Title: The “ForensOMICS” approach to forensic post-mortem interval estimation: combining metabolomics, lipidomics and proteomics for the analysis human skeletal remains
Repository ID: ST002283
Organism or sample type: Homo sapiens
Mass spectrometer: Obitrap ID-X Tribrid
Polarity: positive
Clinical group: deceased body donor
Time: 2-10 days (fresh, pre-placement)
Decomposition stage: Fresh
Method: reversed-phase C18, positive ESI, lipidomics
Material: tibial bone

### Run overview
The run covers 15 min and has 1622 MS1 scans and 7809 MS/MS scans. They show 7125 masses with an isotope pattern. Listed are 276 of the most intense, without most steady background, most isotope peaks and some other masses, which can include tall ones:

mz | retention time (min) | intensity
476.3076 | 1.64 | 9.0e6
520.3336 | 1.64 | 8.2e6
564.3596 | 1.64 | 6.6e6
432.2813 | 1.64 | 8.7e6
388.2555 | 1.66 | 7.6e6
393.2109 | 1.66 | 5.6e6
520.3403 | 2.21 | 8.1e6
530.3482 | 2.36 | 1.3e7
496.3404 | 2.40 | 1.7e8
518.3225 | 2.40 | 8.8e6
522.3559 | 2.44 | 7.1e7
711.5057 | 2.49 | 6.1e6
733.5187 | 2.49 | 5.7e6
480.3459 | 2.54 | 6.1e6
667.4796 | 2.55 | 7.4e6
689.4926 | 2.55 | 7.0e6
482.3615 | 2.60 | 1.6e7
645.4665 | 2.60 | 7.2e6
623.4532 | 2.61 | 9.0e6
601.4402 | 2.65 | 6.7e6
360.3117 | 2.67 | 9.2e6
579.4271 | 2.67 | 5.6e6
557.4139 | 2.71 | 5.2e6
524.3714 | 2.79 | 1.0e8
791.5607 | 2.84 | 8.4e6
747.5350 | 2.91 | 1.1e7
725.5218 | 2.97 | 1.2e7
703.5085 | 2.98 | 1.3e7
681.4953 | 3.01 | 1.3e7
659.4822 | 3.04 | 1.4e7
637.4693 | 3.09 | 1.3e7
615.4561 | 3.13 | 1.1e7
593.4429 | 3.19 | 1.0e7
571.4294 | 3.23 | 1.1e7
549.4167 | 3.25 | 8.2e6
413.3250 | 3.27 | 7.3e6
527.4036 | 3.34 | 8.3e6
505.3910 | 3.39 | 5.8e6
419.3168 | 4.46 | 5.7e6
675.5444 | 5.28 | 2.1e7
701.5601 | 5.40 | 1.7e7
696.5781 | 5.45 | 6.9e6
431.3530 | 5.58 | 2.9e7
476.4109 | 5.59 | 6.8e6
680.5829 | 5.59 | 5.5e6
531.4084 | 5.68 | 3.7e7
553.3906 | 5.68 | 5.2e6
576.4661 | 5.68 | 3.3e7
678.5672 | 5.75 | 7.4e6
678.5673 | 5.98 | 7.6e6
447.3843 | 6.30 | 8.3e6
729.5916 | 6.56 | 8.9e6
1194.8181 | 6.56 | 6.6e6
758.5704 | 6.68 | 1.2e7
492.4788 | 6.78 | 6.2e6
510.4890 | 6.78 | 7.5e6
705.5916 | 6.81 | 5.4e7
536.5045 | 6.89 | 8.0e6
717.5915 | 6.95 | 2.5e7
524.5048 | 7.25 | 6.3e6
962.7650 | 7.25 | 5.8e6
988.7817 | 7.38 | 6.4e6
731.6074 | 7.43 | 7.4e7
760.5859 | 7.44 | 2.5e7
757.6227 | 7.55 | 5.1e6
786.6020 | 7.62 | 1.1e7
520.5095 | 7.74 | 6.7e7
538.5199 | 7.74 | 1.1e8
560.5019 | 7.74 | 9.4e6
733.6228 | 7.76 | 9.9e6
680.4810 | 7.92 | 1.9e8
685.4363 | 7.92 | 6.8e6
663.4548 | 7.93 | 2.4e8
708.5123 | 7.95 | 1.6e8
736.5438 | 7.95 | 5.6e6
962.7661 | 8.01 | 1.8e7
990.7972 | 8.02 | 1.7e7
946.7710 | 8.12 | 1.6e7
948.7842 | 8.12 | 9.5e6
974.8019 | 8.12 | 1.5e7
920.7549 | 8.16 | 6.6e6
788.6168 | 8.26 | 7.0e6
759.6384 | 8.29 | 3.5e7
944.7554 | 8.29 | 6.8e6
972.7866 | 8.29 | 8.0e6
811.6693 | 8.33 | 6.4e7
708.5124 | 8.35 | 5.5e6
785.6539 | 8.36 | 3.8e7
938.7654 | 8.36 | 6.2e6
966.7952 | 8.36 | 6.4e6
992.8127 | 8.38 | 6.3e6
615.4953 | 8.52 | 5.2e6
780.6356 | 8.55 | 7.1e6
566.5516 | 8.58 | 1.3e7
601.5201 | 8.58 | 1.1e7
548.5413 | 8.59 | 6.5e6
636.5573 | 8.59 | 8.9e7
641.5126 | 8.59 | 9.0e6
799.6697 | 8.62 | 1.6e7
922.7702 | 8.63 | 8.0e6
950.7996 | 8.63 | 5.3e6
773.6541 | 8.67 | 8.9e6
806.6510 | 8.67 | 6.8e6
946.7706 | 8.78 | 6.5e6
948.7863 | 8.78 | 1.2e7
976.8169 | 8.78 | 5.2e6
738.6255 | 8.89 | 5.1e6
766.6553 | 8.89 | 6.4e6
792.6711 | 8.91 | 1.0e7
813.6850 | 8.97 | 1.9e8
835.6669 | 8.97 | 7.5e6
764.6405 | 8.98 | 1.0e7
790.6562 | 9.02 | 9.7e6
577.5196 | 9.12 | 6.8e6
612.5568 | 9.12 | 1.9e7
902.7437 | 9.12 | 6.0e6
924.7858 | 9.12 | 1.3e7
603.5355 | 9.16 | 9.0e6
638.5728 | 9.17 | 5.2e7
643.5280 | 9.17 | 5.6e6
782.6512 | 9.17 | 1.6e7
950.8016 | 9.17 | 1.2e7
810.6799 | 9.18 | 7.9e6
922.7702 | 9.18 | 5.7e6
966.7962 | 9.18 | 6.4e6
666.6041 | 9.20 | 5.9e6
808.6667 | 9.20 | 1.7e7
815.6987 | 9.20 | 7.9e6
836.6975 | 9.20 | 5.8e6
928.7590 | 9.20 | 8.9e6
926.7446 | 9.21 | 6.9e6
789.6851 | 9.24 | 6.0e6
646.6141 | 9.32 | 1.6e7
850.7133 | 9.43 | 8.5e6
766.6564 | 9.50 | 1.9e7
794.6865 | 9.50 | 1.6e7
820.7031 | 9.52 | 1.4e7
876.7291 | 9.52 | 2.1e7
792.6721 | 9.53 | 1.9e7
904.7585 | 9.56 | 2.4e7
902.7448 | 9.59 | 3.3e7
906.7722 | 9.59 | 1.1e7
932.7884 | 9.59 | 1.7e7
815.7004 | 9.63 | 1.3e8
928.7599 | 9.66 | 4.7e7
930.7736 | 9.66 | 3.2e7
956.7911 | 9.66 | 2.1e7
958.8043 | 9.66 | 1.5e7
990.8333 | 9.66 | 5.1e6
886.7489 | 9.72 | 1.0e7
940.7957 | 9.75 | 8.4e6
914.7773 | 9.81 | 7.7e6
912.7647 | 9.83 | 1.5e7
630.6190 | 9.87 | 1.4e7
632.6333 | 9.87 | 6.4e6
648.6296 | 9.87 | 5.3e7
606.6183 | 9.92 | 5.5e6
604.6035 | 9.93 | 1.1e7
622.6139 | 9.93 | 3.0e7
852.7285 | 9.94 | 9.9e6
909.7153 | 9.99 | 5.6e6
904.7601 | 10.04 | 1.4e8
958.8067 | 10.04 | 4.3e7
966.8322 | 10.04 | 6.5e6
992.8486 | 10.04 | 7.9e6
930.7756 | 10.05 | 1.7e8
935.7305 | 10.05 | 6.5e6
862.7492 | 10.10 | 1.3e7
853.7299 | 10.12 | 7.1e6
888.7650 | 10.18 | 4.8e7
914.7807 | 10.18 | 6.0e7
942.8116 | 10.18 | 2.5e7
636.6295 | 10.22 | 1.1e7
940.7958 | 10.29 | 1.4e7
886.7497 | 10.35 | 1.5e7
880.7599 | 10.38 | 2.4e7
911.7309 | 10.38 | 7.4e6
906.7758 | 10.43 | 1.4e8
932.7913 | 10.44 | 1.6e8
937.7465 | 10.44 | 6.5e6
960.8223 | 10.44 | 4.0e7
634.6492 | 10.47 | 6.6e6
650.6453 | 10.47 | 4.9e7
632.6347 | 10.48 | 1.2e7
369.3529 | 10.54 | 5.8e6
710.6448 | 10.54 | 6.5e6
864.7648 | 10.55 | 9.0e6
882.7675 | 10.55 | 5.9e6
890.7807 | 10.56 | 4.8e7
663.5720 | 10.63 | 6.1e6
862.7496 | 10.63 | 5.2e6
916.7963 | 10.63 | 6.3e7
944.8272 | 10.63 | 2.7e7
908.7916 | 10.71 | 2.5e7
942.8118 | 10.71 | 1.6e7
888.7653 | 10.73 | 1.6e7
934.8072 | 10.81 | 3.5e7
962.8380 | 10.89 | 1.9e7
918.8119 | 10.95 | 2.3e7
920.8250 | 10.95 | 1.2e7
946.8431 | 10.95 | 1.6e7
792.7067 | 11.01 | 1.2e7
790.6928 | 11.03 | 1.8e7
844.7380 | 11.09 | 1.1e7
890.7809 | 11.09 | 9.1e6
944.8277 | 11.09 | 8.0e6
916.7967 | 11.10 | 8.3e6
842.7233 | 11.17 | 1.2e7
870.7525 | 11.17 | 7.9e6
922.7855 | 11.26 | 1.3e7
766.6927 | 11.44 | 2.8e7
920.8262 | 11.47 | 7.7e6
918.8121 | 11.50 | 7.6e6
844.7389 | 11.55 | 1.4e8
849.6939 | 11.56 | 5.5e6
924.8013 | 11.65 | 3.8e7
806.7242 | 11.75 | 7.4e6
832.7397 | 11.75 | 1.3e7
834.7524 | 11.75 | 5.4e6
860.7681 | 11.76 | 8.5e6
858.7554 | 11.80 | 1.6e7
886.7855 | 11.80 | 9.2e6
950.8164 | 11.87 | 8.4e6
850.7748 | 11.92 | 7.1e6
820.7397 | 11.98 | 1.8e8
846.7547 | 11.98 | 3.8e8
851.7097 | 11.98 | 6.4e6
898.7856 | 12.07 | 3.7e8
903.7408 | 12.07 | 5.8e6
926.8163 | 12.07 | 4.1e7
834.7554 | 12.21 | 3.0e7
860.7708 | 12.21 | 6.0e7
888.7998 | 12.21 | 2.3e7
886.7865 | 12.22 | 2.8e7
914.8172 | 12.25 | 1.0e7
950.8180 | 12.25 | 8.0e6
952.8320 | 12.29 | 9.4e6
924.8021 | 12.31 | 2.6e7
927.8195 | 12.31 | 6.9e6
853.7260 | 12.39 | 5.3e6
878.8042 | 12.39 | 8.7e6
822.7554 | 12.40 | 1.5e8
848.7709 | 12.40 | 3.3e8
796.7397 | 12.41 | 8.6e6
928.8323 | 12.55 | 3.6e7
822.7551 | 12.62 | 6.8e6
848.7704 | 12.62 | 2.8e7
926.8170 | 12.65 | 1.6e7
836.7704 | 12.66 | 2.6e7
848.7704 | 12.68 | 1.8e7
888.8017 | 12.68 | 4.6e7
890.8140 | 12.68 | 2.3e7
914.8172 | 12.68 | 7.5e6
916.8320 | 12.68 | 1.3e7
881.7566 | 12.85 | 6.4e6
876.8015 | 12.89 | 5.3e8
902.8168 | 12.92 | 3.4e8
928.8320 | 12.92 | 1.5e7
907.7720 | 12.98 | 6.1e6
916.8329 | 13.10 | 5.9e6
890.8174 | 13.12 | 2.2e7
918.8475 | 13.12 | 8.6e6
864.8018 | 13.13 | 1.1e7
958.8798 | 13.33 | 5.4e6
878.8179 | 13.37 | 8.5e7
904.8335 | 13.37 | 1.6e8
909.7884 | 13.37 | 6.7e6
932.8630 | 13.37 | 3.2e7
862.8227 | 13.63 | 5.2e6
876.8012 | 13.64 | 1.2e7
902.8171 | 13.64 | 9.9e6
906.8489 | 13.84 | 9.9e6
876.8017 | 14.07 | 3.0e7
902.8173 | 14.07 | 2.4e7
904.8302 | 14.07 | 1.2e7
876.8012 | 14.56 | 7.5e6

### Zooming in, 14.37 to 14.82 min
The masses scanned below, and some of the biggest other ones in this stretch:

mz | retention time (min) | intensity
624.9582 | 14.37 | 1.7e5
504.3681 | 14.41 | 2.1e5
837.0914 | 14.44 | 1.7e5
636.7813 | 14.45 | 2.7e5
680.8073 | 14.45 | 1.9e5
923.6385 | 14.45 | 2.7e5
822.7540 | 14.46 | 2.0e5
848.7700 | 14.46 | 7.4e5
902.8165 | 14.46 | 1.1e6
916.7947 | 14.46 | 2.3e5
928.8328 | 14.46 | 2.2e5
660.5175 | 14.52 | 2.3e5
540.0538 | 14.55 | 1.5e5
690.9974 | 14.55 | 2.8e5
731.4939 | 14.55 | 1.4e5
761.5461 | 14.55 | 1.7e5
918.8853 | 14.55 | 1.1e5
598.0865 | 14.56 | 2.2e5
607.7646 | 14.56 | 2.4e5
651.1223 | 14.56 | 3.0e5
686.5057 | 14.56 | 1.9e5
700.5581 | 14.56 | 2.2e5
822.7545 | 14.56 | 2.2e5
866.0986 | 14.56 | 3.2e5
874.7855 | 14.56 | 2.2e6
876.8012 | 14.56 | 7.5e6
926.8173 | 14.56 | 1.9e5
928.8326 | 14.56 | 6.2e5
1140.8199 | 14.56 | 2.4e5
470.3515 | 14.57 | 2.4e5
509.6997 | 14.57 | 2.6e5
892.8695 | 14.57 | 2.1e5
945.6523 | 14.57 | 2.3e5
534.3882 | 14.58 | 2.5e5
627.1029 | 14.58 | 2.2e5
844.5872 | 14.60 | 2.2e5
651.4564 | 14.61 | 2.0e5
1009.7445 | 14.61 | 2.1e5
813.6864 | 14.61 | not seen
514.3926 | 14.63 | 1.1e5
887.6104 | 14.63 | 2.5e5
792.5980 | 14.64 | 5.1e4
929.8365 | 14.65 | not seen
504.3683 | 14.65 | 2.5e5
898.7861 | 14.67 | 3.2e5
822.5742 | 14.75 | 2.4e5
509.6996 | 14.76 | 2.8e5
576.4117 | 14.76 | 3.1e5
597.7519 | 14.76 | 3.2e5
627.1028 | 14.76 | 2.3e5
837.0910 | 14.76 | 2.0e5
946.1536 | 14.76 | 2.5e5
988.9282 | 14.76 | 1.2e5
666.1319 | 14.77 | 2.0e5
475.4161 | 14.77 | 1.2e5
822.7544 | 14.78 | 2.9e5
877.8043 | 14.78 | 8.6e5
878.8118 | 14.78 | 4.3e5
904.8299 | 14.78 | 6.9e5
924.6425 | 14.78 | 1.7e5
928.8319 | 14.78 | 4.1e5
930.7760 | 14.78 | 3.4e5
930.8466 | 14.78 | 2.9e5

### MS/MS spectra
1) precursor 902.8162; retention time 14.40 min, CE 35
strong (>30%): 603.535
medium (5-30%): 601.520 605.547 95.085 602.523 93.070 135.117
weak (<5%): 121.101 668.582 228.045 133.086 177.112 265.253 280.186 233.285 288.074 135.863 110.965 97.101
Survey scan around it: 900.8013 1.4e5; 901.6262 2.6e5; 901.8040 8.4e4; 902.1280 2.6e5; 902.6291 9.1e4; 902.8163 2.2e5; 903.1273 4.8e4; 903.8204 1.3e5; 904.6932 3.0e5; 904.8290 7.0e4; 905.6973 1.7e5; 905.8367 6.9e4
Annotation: [M+NH4]+ of TG 54:3, C57H104O6 (rule-based lipid annotation). Only the total of carbons and double bonds is known.
Peak formulas, by exact mass:
- 93.070: C7H9+
- 95.085: C7H11+
- 121.101: C9H13+
- 135.117: C10H15+
- 601.520: C39H69O4+
- 603.535: C39H71O4+

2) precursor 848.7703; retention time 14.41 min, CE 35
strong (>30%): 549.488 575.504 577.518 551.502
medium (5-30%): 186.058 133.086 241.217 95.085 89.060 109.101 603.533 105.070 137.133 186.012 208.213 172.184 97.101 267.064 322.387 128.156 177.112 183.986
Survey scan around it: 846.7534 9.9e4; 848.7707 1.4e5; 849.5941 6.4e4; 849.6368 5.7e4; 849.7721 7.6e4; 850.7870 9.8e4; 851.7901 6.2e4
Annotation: Lipid: TG 50:2 (C53H98O6, [M+NH4]+).
Peak formulas, by exact mass:
- 95.085: C7H11+
- 97.101: C7H13+
- 105.070: C8H9+
- 109.101: C8H13+
- 137.133: C10H17+
- 549.488: C35H65O4+
- 551.502: C35H67O4+
- 575.504: C37H67O4+
- 577.518: C37H69O4+
- 603.533: C39H71O4+

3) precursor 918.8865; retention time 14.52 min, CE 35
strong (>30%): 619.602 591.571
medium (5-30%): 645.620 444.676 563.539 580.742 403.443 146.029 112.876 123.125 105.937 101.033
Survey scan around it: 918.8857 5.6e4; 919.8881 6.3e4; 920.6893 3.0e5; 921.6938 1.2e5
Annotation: Best ion formula, uncertain: C59H116NO5+.
Peak formulas, by exact mass:
- 563.539: C37H71O3+
- 591.571: C39H75O3+
- 619.602: C41H79O3+
- 645.620: C43H81O3+

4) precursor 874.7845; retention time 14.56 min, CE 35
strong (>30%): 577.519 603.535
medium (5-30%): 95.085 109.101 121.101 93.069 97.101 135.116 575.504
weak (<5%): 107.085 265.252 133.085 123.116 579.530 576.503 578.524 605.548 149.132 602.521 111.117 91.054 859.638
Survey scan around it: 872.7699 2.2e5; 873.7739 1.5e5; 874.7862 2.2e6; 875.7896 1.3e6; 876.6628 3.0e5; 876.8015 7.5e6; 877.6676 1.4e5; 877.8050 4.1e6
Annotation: [M+NH4]+ of TG 52:3, C55H100O6 (rule-based lipid annotation).
Peak formulas, by exact mass:
- 93.069: C7H9+
- 95.085: C7H11+
- 97.101: C7H13+
- 107.085: C8H11+
- 109.101: C8H13+
- 121.101: C9H13+
- 135.116: C10H15+
- 265.252: C18H33O+
- 575.504: C37H67O4+
- 577.519: C37H69O4+
- 603.535: C39H71O4+

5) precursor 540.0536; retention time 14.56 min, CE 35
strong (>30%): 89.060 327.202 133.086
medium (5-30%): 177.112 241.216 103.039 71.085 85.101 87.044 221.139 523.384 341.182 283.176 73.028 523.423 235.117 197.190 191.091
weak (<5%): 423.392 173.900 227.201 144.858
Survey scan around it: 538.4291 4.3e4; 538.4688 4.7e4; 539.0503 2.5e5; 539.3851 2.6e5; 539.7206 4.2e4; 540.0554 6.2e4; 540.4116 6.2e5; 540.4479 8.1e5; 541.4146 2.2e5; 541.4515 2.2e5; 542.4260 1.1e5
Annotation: Fragments with one fitting formula: 133.086 C6H13O3+, 103.039 C4H7O3+, 89.060 C4H9O2+, 87.044 C4H7O2+, 85.101 C6H13+, 73.028 C3H5O2+, 71.085 C5H11+. The spectrum may be mixed.

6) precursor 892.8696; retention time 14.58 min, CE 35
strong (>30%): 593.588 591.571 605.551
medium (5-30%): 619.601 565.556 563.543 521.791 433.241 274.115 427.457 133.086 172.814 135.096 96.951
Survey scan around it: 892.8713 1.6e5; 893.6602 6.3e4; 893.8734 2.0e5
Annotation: Best ion formula, uncertain: C57H114NO5+.
Peak formulas, by exact mass:
- 565.556: C37H73O3+
- 591.571: C39H75O3+
- 593.588: C39H77O3+
- 619.601: C41H79O3+

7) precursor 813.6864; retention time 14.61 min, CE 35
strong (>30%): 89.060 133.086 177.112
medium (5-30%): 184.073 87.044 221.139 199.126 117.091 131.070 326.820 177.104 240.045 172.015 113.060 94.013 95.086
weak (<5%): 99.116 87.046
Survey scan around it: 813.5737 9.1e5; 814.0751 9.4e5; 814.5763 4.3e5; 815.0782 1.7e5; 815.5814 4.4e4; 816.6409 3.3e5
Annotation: Probably SM 42:2;O2, C47H93N2O6P, as [M+H]+. This scan alone may not settle the call. Estimated probability 0.87.
Peak formulas, by exact mass:
- 87.044: C4H7O2+
- 95.086: C7H11+
- 99.116: C7H15+
- 113.060: C6H9O2+
- 117.091: C6H13O2+
- 131.070: C6H11O3+
- 172.015: C6H7NO3P+
- 184.073: C5H15NO4P+

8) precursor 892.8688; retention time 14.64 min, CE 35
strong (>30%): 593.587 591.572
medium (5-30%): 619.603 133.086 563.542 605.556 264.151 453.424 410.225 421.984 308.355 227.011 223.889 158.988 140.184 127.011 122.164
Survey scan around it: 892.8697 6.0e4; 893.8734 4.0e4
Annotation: Best ion formula, uncertain: C57H114NO5+.

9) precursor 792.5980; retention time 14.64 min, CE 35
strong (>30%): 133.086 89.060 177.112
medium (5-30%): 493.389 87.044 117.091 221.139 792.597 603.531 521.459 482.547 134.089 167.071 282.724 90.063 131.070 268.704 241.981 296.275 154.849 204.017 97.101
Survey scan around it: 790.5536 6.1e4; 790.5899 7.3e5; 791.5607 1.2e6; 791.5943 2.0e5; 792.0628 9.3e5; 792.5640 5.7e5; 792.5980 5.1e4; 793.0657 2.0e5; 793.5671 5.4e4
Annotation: Fragments with one fitting formula: 133.086 C6H13O3+, 131.070 C6H11O3+, 117.091 C6H13O2+, 97.101 C7H13+, 89.060 C4H9O2+, 87.044 C4H7O2+. The spectrum may be mixed.

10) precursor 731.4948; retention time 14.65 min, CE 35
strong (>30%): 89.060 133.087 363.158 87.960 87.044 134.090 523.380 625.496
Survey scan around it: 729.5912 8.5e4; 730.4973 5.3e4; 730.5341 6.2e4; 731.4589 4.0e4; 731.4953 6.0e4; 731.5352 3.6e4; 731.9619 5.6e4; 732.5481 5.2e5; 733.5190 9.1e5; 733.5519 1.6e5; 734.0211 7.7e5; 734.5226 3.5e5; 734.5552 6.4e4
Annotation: Best ion formula, uncertain: C39H71O12+. Estimated probability 0.50. The spectrum may be mixed.
Peak formulas, by exact mass:
- 87.044: C4H7O2+
- 89.060: C4H9O2+
- 133.087: C6H13O3+
- 363.158: C23H23O4+

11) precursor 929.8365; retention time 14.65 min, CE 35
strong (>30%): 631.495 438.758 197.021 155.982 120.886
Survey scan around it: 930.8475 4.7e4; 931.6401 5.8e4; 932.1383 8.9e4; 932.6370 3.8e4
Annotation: Composition C59H110NO6+; not identified further. What was isolated is the M+1 isotope of that ion.

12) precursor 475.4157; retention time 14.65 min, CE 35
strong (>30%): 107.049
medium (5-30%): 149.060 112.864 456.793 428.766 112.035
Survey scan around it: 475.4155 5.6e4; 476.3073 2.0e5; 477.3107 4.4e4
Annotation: [M+H]+ of C31H54O3; a weak lead is octadecyl 3-(3-tert-butyl-4-hydroxyphenyl)propanoate, CCCCCCCCCCCCCCCCCCOC(=O)CCc1ccc(O)c(C(C)(C)C)c1 or something close to it. Estimated probability 0.66. Likely class: Fatty Acyls. This scan alone may not settle the call.
Peak formulas, by exact mass:
- 107.049: C7H7O+
- 149.060: C9H9O2+

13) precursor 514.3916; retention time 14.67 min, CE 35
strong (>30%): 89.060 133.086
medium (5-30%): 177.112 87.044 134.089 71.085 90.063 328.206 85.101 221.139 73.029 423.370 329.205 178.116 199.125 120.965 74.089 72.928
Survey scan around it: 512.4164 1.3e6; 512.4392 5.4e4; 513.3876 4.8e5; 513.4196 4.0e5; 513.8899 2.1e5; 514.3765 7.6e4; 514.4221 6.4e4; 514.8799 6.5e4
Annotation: Fragments with one fitting formula: 133.086 C6H13O3+, 89.060 C4H9O2+, 87.044 C4H7O2+, 85.101 C6H13+, 73.029 C3H5O2+, 71.085 C5H11+.

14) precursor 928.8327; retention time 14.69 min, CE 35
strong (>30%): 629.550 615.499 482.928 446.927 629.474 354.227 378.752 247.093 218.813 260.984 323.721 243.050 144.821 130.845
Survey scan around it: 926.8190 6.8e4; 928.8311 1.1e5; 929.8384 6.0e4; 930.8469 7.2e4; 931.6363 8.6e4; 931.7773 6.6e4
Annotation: Composition C59H110NO6+; not identified further. Some main peaks are unassigned, so the spectrum may be mixed.

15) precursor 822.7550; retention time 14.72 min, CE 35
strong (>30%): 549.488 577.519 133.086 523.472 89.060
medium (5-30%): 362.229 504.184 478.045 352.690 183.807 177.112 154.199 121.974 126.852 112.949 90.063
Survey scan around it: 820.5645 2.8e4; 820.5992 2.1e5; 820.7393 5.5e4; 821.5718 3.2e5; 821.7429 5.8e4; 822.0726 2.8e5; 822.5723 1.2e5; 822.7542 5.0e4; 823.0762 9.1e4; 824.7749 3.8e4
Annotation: C51H100NO6+; most likely C51H96O6 as [M+NH4]+. No structure assigned. Estimated probability 0.93. Likely class: Glycerolipids. This scan alone may not settle the call. The spectrum may be mixed.
Peak formulas, by exact mass:
- 523.472: C33H63O4+
- 549.488: C35H65O4+
- 577.519: C37H69O4+

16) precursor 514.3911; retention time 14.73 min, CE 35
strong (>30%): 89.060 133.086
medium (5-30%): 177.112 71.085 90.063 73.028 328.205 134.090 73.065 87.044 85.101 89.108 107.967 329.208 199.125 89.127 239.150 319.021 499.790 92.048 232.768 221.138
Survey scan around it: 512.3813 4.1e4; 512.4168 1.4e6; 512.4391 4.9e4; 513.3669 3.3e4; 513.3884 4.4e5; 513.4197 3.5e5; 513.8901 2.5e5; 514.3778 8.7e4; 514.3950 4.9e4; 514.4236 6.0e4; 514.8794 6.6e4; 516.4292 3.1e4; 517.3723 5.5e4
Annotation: Fragments with one fitting formula: 133.086 C6H13O3+, 89.108 C4H13N2+, 89.060 C4H9O2+, 87.044 C4H7O2+, 85.101 C6H13+, 73.065 C4H9O+, 73.028 C3H5O2+, 71.085 C5H11+. The spectrum may be mixed.

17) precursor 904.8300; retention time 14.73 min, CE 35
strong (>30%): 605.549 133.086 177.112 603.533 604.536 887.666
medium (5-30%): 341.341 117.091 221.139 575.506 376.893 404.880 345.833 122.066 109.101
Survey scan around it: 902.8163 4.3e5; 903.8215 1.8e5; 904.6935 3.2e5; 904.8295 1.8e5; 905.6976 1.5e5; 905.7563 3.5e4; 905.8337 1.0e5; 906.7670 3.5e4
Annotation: C57H110NO6+; most likely C57H106O6 as [M+NH4]+. No structure assigned. Estimated probability 0.88. The spectrum may be mixed.
Peak formulas, by exact mass:
- 109.101: C8H13+
- 117.091: C6H13O2+
- 341.341: C22H45O2+
- 603.533: C39H71O4+
- 605.549: C39H73O4+

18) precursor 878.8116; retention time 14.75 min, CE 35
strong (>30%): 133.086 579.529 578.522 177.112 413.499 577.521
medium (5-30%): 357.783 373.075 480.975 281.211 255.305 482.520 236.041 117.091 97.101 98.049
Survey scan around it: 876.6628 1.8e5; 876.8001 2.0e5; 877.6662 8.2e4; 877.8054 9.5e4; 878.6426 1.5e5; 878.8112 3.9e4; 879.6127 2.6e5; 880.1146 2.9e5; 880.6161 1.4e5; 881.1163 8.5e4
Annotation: Best ion formula, uncertain: C55H106NO6+. What was isolated is the M+2 isotope of that ion. The spectrum may be mixed.

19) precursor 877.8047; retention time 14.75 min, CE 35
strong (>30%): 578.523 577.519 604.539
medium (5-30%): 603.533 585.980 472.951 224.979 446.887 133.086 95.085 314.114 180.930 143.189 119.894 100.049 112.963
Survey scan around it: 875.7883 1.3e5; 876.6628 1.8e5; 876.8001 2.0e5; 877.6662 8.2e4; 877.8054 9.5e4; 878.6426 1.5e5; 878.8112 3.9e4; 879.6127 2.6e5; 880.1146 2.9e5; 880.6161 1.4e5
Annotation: Composition C55H106NO6+; not identified further. What was isolated is the M+1 isotope of that ion.

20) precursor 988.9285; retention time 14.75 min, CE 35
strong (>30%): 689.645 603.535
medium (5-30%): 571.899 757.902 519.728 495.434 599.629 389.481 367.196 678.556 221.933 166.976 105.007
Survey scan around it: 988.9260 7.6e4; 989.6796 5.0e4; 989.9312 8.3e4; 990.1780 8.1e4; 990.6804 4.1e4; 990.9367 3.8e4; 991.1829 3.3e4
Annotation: Lipid: TG 60:2 (C63H118O6, [M+NH4]+).
Peak formulas, by exact mass:
- 603.535: C39H71O4+
- 689.645: C45H85O4+

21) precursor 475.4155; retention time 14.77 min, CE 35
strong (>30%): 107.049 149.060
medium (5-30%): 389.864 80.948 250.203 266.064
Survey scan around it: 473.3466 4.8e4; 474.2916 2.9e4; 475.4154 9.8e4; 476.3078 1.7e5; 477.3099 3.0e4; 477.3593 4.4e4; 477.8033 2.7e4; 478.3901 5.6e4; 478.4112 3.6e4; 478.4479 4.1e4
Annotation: [M+H]+ of C31H54O3; a weak lead is octadecyl 3-(3-tert-butyl-4-hydroxyphenyl)propanoate, CCCCCCCCCCCCCCCCCCOC(=O)CCc1ccc(O)c(C(C)(C)C)c1 or something close to it. Estimated probability 0.66. Likely class: Fatty Acyls. This scan alone may not settle the call.
Peak formulas, by exact mass:
- 107.049: C7H7O+
- 149.060: C9H9O2+

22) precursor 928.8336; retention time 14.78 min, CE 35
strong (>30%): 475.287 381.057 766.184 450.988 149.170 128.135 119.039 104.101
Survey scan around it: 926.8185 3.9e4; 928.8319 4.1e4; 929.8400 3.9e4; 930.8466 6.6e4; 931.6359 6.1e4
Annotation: Best ion formula, uncertain: C59H110NO6+. Some main peaks are unassigned, so the spectrum may be mixed.

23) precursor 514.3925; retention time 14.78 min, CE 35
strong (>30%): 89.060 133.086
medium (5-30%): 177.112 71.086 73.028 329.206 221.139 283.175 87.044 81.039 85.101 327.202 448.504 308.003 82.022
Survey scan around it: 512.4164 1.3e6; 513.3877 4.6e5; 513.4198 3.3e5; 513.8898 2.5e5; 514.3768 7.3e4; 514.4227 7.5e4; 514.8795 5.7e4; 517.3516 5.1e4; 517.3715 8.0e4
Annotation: [M+NH4]+ of C25H52O9; a weak lead is CCCCCCCCCOCCOCCOCCOCCOCCOCCOCCOCCO or something close to it. Estimated probability 0.51.
Structure candidates for C25H52O9 [M+NH4]+, most likely first:
- 36% CCCCCCCCCOCCOCCOCCOCCOCCOCCOCCOCCO
- 64% other
Peak formulas, by exact mass:
- 71.086: C5H11+
- 73.028: C3H5O2+
- 85.101: C6H13+
- 87.044: C4H7O2+
- 89.060: C4H9O2+
- 133.086: C6H13O3+
- 177.112: C8H17O4+
- 221.139: C10H21O5+
- 283.175: C12H27O7+
- 327.202: C14H31O8+

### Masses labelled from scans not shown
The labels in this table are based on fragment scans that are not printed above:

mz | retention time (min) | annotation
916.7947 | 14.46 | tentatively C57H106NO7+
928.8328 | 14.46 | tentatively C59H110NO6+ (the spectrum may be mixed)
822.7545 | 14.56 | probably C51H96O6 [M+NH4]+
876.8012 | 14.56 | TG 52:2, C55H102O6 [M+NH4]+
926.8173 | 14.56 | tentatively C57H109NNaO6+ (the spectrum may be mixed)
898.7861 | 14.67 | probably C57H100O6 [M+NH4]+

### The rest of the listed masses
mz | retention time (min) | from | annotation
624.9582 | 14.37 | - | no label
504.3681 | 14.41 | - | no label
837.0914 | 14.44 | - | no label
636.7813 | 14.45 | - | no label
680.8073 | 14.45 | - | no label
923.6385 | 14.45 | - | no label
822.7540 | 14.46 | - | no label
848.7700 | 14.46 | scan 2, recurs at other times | TG 50:2, C53H98O6 [M+NH4]+ (perhaps background, or a peak's tail)
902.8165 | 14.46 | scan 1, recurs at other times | TG 54:3, C57H104O6 [M+NH4]+ (perhaps background, or a peak's tail)
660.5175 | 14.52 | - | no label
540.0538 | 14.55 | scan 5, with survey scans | probably an isotope peak of 539.3849
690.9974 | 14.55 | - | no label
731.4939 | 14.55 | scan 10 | tentatively C39H71O12+ (the spectrum may be mixed)
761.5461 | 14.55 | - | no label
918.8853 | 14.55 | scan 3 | tentatively C59H116NO5+
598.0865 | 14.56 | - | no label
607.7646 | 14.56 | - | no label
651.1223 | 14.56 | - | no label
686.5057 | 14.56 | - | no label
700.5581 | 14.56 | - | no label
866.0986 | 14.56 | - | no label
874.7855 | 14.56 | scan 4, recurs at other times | TG 52:3, C55H100O6 [M+NH4]+ (perhaps background, or a peak's tail)
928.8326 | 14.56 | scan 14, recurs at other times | probably C59H110NO6+ (the spectrum may be mixed) (perhaps background, or a peak's tail)
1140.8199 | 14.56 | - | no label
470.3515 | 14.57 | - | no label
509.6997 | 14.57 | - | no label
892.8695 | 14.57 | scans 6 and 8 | tentatively C57H114NO5+
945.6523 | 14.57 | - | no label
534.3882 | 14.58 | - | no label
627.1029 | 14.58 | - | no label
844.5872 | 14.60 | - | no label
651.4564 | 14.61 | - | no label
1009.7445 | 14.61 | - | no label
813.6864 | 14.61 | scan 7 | likely SM 42:2;O2, C47H93N2O6P [M+H]+ (not in the survey scan, so doubtful)
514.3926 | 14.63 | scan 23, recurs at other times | tentatively CCCCCCCCCOCCOCCOCCOCCOCCOCCOCCOCCO or an isomer, C25H52O9 [M+NH4]+, usually a lab contaminant (perhaps background, or a peak's tail)
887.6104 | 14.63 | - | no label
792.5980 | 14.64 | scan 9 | no label
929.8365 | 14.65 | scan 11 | perhaps an isotope peak of C59H110NO6+ (not in the survey scan, so doubtful)
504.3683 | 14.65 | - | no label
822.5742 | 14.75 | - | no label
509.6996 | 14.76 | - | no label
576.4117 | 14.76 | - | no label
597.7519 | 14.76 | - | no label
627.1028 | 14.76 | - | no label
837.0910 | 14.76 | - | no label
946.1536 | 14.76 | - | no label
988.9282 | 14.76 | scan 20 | TG 60:2, C63H118O6 [M+NH4]+
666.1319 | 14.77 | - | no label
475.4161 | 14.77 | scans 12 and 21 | tentatively octadecyl 3-(3-tert-butyl-4-hydroxyphenyl)propanoate or an isomer, C31H54O3 [M+H]+, usually a lab contaminant
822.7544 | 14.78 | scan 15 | probably C51H96O6 [M+NH4]+ (the spectrum may be mixed)
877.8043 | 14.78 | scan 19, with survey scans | probably an isotope peak of 876.8001
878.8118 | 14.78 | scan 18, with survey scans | probably an isotope peak of 876.8001
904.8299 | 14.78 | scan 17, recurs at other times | probably C57H106O6 [M+NH4]+ (the spectrum may be mixed) (perhaps background, or a peak's tail)
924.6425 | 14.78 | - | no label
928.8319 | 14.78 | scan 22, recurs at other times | tentatively C59H110NO6+ (the spectrum may be mixed) (perhaps background, or a peak's tail)
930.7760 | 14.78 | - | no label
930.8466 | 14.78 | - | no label